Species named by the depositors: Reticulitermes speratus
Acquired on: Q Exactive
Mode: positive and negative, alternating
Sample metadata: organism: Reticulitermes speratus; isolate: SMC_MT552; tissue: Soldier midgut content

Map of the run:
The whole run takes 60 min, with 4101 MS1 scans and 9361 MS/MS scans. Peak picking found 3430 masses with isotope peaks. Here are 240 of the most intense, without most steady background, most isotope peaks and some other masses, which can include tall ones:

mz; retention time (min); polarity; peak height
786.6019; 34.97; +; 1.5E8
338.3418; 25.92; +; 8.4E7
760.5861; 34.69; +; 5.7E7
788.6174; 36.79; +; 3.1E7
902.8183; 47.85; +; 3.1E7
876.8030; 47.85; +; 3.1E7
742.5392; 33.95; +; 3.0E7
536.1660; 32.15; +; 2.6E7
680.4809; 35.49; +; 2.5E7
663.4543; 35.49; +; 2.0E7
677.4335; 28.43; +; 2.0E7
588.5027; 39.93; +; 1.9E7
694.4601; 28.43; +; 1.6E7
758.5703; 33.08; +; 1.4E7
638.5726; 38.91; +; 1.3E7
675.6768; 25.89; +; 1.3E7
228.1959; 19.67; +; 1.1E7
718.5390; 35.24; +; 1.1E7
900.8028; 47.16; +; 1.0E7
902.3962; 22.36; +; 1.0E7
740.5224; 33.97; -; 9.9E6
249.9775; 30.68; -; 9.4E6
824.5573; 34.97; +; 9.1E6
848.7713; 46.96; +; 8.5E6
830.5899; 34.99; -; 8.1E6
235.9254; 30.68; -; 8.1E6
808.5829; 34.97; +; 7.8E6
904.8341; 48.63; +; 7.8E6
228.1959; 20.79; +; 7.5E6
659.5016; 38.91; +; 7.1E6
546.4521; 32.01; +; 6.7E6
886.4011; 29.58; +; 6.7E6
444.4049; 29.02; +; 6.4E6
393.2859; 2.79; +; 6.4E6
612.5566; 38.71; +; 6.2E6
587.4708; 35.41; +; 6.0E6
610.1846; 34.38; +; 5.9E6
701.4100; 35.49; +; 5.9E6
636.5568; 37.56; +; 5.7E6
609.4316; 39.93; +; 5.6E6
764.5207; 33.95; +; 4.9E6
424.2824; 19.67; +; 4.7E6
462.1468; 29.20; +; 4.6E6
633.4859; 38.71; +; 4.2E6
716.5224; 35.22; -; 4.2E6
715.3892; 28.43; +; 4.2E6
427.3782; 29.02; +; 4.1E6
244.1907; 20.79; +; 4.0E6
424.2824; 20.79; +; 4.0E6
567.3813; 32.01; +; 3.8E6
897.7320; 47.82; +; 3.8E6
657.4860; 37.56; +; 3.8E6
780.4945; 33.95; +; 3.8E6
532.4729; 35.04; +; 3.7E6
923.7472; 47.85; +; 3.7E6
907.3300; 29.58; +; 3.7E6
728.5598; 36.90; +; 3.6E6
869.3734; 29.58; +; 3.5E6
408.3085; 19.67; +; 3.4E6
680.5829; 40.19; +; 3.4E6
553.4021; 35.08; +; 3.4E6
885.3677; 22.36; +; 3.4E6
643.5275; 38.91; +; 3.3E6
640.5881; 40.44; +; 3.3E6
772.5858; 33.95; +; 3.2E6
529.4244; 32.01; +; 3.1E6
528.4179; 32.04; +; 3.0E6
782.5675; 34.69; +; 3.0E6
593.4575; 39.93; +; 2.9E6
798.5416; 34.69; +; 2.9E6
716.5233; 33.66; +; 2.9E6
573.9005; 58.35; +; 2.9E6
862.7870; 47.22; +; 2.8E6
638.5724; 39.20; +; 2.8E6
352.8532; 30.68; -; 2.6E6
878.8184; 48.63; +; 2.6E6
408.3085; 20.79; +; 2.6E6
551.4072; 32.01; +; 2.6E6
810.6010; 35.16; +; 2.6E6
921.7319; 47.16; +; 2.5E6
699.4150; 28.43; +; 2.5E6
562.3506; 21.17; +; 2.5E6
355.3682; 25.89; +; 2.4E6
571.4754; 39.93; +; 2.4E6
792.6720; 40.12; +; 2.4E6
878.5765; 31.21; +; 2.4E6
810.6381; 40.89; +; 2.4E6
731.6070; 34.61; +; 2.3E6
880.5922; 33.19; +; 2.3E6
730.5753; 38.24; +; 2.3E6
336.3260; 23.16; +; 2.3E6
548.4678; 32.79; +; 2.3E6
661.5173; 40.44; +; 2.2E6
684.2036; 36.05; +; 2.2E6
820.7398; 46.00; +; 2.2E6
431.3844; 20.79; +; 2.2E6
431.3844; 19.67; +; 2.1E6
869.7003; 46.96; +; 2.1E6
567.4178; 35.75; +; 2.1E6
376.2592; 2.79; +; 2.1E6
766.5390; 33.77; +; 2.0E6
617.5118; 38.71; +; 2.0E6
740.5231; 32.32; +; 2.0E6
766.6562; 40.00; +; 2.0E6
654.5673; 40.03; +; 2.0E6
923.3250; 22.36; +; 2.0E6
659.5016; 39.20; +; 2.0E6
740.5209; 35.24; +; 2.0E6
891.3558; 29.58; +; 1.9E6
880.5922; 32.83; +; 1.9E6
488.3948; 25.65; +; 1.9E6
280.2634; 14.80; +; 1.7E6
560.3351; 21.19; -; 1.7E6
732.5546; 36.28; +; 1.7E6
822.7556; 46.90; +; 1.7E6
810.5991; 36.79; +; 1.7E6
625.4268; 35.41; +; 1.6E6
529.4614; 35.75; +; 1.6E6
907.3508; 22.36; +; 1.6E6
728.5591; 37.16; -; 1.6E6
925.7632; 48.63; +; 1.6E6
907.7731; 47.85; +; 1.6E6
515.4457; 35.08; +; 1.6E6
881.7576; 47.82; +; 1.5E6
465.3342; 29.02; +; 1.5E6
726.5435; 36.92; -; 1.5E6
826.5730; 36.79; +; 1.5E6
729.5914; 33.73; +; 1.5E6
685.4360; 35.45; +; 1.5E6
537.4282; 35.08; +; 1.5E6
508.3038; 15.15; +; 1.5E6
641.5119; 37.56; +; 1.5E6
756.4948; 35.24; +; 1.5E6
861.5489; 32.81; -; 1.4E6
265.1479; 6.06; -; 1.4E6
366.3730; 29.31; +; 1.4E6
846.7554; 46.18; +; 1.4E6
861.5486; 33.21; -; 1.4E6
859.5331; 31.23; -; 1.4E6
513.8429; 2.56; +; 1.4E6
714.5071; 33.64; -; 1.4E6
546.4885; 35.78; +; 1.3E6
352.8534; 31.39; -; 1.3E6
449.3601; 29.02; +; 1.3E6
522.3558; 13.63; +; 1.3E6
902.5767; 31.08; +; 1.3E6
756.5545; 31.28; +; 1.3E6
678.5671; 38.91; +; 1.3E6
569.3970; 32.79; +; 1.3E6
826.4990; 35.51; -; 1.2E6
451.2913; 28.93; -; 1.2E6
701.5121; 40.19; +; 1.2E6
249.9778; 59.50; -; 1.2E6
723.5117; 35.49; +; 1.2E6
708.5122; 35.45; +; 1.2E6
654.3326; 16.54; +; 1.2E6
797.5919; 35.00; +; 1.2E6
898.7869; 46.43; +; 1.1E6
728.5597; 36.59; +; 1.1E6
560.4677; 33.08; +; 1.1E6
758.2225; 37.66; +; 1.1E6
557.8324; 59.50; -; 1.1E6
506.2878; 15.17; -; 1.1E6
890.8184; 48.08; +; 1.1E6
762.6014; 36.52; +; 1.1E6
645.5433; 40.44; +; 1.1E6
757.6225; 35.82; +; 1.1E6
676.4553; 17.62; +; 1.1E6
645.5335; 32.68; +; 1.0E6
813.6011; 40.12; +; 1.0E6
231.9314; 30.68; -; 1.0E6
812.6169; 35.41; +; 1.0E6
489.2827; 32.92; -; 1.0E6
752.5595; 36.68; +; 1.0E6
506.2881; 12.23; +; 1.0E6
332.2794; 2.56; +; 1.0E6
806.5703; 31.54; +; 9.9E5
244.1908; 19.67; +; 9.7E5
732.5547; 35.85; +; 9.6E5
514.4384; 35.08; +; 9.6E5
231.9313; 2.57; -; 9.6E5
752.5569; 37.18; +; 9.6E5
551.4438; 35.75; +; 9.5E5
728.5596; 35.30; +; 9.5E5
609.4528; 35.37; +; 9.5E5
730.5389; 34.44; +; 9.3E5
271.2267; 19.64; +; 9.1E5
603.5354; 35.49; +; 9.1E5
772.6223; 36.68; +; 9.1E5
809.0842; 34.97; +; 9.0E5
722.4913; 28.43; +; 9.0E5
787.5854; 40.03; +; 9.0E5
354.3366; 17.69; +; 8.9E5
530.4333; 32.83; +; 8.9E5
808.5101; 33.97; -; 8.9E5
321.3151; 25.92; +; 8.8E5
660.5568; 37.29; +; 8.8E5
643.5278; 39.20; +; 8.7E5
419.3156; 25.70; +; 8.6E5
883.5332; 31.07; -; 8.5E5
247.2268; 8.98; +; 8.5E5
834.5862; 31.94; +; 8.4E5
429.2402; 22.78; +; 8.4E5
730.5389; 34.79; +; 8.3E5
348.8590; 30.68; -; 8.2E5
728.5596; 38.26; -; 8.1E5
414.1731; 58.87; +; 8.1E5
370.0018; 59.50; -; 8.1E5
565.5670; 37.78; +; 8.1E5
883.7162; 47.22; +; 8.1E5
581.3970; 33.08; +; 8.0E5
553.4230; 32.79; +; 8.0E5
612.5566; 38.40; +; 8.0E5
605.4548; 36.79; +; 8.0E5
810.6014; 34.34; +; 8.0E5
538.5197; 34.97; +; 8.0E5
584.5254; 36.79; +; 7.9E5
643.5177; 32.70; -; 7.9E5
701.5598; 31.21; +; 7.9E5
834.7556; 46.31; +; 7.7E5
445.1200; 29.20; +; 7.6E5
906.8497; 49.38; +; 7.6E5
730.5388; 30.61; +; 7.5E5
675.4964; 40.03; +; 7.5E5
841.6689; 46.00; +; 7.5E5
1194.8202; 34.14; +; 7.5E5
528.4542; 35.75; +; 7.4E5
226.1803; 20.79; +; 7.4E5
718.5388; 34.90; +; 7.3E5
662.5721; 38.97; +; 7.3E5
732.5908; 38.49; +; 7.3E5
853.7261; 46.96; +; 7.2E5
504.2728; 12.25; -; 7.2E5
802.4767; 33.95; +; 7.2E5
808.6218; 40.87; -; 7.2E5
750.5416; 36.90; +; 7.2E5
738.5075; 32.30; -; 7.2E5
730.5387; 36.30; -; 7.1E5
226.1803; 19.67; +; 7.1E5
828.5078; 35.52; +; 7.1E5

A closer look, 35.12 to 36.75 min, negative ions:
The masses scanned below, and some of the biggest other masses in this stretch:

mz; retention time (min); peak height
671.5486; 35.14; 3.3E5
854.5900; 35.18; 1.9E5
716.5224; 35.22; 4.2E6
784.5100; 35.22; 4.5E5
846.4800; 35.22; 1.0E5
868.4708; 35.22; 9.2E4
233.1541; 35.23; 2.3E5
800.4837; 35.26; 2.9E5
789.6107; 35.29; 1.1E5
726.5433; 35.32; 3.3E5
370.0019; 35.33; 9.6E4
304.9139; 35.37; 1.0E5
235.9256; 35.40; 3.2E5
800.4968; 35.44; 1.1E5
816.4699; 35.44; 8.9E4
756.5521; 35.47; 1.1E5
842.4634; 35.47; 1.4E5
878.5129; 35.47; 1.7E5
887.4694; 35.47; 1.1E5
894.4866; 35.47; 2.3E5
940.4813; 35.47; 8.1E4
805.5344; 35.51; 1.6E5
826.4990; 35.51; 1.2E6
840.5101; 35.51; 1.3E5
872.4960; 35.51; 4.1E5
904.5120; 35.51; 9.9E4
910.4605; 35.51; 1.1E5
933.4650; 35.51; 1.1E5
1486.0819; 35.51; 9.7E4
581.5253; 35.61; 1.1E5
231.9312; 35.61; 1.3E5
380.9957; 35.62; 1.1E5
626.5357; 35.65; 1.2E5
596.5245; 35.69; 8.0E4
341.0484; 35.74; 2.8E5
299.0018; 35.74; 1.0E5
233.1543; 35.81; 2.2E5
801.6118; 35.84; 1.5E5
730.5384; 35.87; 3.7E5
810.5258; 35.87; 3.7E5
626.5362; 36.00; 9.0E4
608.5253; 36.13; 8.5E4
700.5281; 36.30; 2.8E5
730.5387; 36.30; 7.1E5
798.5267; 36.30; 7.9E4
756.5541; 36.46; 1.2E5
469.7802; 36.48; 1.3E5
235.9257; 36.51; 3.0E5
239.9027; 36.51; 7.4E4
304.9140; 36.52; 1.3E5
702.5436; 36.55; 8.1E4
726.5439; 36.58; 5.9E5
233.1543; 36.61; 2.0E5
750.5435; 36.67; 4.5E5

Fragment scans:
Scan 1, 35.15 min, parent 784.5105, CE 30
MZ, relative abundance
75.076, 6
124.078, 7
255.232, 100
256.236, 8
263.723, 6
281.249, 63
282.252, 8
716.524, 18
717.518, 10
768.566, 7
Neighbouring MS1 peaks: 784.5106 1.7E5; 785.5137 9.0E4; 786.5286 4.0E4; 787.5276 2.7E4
The ion is C40H76NNaO10P-. Another ion of the same compound would help confirm this.

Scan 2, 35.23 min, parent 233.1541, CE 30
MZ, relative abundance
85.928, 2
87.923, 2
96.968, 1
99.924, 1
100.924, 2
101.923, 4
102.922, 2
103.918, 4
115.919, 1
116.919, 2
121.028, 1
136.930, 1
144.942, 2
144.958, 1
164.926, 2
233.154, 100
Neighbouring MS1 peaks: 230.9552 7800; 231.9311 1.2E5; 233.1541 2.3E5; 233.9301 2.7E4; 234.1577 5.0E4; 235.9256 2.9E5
Likely inorganic or metal-containing ion. (p = 0.80)

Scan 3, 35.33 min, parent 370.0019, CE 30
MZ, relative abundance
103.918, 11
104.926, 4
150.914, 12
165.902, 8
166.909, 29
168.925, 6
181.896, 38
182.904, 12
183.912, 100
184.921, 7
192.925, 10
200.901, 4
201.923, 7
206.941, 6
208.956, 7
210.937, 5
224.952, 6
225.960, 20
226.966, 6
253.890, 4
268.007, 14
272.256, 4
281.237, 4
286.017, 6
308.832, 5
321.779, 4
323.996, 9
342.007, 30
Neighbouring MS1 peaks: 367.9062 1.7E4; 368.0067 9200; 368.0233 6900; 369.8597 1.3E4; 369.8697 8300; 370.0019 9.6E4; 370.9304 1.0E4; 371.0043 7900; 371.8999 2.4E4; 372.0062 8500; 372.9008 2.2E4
Likely inorganic or metal-containing ion. (p = 0.80)

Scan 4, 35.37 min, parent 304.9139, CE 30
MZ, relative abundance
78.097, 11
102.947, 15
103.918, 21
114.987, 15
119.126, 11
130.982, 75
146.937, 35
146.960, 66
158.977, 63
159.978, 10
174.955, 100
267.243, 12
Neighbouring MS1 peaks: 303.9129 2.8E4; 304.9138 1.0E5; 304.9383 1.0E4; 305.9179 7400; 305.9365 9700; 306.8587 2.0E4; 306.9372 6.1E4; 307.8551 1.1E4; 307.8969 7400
Likely inorganic or metal-containing ion. (p = 0.80)

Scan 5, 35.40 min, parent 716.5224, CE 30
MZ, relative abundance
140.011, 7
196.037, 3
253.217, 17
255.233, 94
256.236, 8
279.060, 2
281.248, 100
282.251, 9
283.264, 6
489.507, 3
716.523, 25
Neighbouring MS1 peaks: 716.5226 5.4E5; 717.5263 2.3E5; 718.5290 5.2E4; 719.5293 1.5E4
The ion is C39H75NO8P-. This scan alone may not settle the call.

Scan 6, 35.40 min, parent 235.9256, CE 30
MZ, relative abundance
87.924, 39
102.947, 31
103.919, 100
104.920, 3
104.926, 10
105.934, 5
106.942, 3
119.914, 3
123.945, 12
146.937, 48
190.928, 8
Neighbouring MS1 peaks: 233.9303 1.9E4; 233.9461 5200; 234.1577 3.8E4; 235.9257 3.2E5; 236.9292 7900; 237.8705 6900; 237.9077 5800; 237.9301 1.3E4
Likely inorganic or metal-containing ion. (p = 0.80)

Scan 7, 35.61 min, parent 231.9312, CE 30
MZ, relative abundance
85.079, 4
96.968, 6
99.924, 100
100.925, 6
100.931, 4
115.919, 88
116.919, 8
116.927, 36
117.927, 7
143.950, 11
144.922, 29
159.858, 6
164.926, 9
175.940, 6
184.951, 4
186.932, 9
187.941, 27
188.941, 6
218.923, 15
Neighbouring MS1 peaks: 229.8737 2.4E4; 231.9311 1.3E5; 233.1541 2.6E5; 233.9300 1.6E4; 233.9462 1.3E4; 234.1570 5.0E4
Likely inorganic or metal-containing ion. (p = 0.80)

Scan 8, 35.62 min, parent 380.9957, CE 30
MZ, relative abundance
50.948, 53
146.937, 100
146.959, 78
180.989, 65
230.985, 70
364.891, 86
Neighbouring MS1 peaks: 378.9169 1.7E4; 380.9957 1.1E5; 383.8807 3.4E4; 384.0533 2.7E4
Likely inorganic or metal-containing ion. (p = 0.65)

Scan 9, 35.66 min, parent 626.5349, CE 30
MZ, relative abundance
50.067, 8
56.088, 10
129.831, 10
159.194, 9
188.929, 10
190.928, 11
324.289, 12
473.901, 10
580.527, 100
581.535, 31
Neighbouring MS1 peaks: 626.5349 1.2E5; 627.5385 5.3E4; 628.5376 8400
Likely inorganic or metal-containing ion. (p = 0.65)

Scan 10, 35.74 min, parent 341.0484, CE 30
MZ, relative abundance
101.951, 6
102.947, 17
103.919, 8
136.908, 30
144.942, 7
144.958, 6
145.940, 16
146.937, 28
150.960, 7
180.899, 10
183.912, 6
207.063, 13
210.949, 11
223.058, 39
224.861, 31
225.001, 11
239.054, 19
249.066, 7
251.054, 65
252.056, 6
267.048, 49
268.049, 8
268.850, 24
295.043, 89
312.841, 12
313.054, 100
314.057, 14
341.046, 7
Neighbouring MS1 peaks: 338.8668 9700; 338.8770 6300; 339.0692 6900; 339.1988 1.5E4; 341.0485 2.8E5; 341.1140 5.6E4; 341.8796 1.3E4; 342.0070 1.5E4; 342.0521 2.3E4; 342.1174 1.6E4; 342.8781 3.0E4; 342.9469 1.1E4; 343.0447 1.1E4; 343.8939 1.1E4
Neutral losses: CO to 313.054, CH2O2 to 295.043, C2H2O3 to 267.048. Ranked ion formulas (unconfirmed): C10H17N2O7S2- 0.39.

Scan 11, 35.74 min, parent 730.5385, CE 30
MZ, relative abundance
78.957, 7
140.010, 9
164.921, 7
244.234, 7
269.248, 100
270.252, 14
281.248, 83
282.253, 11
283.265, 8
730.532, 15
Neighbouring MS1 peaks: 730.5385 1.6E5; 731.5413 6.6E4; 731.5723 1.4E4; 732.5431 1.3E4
The ion is C40H77NO8P-.

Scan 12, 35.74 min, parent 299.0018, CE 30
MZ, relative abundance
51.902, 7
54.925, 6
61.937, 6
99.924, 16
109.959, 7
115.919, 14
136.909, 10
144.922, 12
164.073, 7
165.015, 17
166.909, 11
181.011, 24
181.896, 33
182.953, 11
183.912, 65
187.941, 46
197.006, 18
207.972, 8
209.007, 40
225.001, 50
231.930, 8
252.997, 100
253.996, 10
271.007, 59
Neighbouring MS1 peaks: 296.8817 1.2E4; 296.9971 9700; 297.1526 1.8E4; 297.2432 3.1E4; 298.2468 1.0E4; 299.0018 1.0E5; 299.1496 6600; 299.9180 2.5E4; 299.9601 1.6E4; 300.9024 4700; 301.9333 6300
Neutral losses: CO to 271.007, CH2O2 to 252.997.

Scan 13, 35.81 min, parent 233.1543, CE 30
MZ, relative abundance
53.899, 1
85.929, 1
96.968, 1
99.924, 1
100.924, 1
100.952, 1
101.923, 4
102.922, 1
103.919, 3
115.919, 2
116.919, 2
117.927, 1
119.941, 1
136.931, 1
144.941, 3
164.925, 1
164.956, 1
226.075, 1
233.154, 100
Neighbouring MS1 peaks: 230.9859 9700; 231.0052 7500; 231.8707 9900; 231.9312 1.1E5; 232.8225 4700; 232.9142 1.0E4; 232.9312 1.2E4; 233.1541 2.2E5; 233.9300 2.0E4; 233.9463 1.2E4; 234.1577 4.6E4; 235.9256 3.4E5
Likely inorganic or metal-containing ion. (p = 0.80)

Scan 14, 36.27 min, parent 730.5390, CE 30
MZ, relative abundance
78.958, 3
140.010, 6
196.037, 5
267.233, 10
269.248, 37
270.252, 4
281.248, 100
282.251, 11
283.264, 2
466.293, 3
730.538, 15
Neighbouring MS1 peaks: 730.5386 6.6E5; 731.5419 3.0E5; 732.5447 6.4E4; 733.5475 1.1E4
The fragments point to phosphatidylethanolamine: PE 17:0_18:1, C40H78NO8P, [M-H]-.

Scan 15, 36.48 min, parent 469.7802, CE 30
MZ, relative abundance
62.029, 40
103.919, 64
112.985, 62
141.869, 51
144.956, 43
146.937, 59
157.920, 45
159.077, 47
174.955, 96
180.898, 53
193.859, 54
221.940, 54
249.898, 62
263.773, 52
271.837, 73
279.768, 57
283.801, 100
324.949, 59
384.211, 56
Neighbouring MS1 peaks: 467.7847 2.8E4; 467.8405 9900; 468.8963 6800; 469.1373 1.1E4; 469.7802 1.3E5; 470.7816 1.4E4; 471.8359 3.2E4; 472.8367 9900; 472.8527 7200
Likely inorganic or metal-containing ion. (p = 0.65)

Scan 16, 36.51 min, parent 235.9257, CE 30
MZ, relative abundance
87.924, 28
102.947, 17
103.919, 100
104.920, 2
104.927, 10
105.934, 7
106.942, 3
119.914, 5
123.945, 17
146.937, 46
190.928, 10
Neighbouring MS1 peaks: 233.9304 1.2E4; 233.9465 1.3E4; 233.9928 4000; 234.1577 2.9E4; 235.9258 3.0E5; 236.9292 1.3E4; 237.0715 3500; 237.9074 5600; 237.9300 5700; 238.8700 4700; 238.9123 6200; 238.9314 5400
Likely inorganic or metal-containing ion. (p = 0.80)

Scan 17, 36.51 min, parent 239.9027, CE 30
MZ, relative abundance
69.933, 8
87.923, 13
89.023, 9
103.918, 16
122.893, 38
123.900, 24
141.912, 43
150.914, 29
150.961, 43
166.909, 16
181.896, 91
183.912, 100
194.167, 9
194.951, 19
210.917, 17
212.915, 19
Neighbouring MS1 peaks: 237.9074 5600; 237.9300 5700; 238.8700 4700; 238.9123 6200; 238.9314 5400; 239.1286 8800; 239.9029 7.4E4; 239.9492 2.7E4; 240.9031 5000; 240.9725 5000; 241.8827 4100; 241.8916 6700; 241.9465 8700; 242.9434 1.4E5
Likely inorganic or metal-containing ion. (p = 0.80)

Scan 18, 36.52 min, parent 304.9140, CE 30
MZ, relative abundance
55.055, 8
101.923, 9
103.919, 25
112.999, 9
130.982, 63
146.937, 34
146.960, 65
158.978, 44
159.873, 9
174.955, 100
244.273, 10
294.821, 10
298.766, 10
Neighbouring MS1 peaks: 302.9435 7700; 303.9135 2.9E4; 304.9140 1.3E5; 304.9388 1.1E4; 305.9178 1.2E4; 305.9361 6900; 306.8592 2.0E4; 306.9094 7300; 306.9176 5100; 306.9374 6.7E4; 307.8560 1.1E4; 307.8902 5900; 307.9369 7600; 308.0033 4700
Likely inorganic or metal-containing ion. (p = 0.80)

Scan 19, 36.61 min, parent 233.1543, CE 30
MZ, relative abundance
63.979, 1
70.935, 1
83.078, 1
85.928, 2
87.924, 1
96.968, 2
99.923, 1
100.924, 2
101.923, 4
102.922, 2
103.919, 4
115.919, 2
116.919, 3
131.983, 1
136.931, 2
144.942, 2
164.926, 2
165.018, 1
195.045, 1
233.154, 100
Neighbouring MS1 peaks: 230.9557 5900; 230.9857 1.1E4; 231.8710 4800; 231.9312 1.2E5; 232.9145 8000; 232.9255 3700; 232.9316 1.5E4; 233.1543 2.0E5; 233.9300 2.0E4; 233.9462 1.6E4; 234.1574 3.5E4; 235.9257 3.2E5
Likely inorganic or metal-containing ion. (p = 0.80)

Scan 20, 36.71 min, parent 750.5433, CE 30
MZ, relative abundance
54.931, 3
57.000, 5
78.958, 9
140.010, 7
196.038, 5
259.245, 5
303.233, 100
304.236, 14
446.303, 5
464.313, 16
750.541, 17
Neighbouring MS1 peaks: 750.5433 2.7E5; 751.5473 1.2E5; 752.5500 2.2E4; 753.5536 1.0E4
The ion is C43H77NO7P-. This scan alone may not settle the call.

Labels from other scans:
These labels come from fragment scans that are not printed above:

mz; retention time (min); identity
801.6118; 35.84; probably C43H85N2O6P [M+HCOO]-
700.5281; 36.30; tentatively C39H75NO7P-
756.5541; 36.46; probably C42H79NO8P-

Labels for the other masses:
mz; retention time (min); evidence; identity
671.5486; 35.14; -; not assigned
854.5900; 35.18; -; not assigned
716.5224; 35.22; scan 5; probably C39H75NO8P-
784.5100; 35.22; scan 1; probably C40H76NNaO10P-
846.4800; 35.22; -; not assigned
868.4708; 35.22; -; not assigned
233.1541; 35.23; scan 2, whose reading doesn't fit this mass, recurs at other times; not assigned (perhaps background, or a peak's tail)
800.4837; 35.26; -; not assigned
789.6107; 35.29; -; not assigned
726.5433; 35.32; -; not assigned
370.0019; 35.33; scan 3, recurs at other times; probably an inorganic or metal-containing ion (perhaps background, or a peak's tail)
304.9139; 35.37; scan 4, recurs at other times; probably an inorganic or metal-containing ion (perhaps background, or a peak's tail)
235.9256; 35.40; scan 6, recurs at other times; probably an inorganic or metal-containing ion (perhaps background, or a peak's tail)
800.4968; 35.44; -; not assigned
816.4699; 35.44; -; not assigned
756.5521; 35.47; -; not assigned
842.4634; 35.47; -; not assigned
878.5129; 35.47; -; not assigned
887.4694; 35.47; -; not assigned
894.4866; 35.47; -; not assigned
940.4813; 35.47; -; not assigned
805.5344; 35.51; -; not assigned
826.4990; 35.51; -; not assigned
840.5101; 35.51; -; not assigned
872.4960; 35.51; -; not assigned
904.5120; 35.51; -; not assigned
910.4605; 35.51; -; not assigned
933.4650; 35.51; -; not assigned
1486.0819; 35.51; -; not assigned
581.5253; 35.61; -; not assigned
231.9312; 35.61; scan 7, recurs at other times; probably an inorganic or metal-containing ion (perhaps background, or a peak's tail)
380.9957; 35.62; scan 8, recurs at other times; probably an inorganic or metal-containing ion (perhaps background, or a peak's tail)
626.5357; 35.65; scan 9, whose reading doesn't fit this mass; not assigned
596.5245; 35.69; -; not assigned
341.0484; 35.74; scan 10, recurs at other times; not assigned (perhaps background, or a peak's tail)
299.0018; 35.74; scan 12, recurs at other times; not assigned (perhaps background, or a peak's tail)
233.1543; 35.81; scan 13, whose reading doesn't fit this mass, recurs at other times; not assigned (perhaps background, or a peak's tail)
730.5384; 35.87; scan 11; probably C40H77NO8P-
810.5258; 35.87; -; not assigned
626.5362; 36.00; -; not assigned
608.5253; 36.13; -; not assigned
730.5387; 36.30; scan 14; PE 17:0_18:1, C40H78NO8P [M-H]-
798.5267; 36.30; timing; probably [M-H+HCOONa]- of the molecule that gives 730.5387 (PE 17:0_18:1)
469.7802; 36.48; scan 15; probably an inorganic or metal-containing ion
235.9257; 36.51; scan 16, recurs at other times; probably an inorganic or metal-containing ion (perhaps background, or a peak's tail)
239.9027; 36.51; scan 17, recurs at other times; probably an inorganic or metal-containing ion (perhaps background, or a peak's tail)
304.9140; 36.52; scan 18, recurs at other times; probably an inorganic or metal-containing ion (perhaps background, or a peak's tail)
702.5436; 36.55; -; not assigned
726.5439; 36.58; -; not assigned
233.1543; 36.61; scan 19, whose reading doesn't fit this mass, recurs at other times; not assigned (perhaps background, or a peak's tail)
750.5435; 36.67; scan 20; probably C43H77NO7P-

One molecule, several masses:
- At 36.30 min, 2 masses probably come from one molecule, PE 17:0_18:1 (C40H78NO8P): 730.5387 [M-H]- and 798.5267 [M-H+HCOONa]-.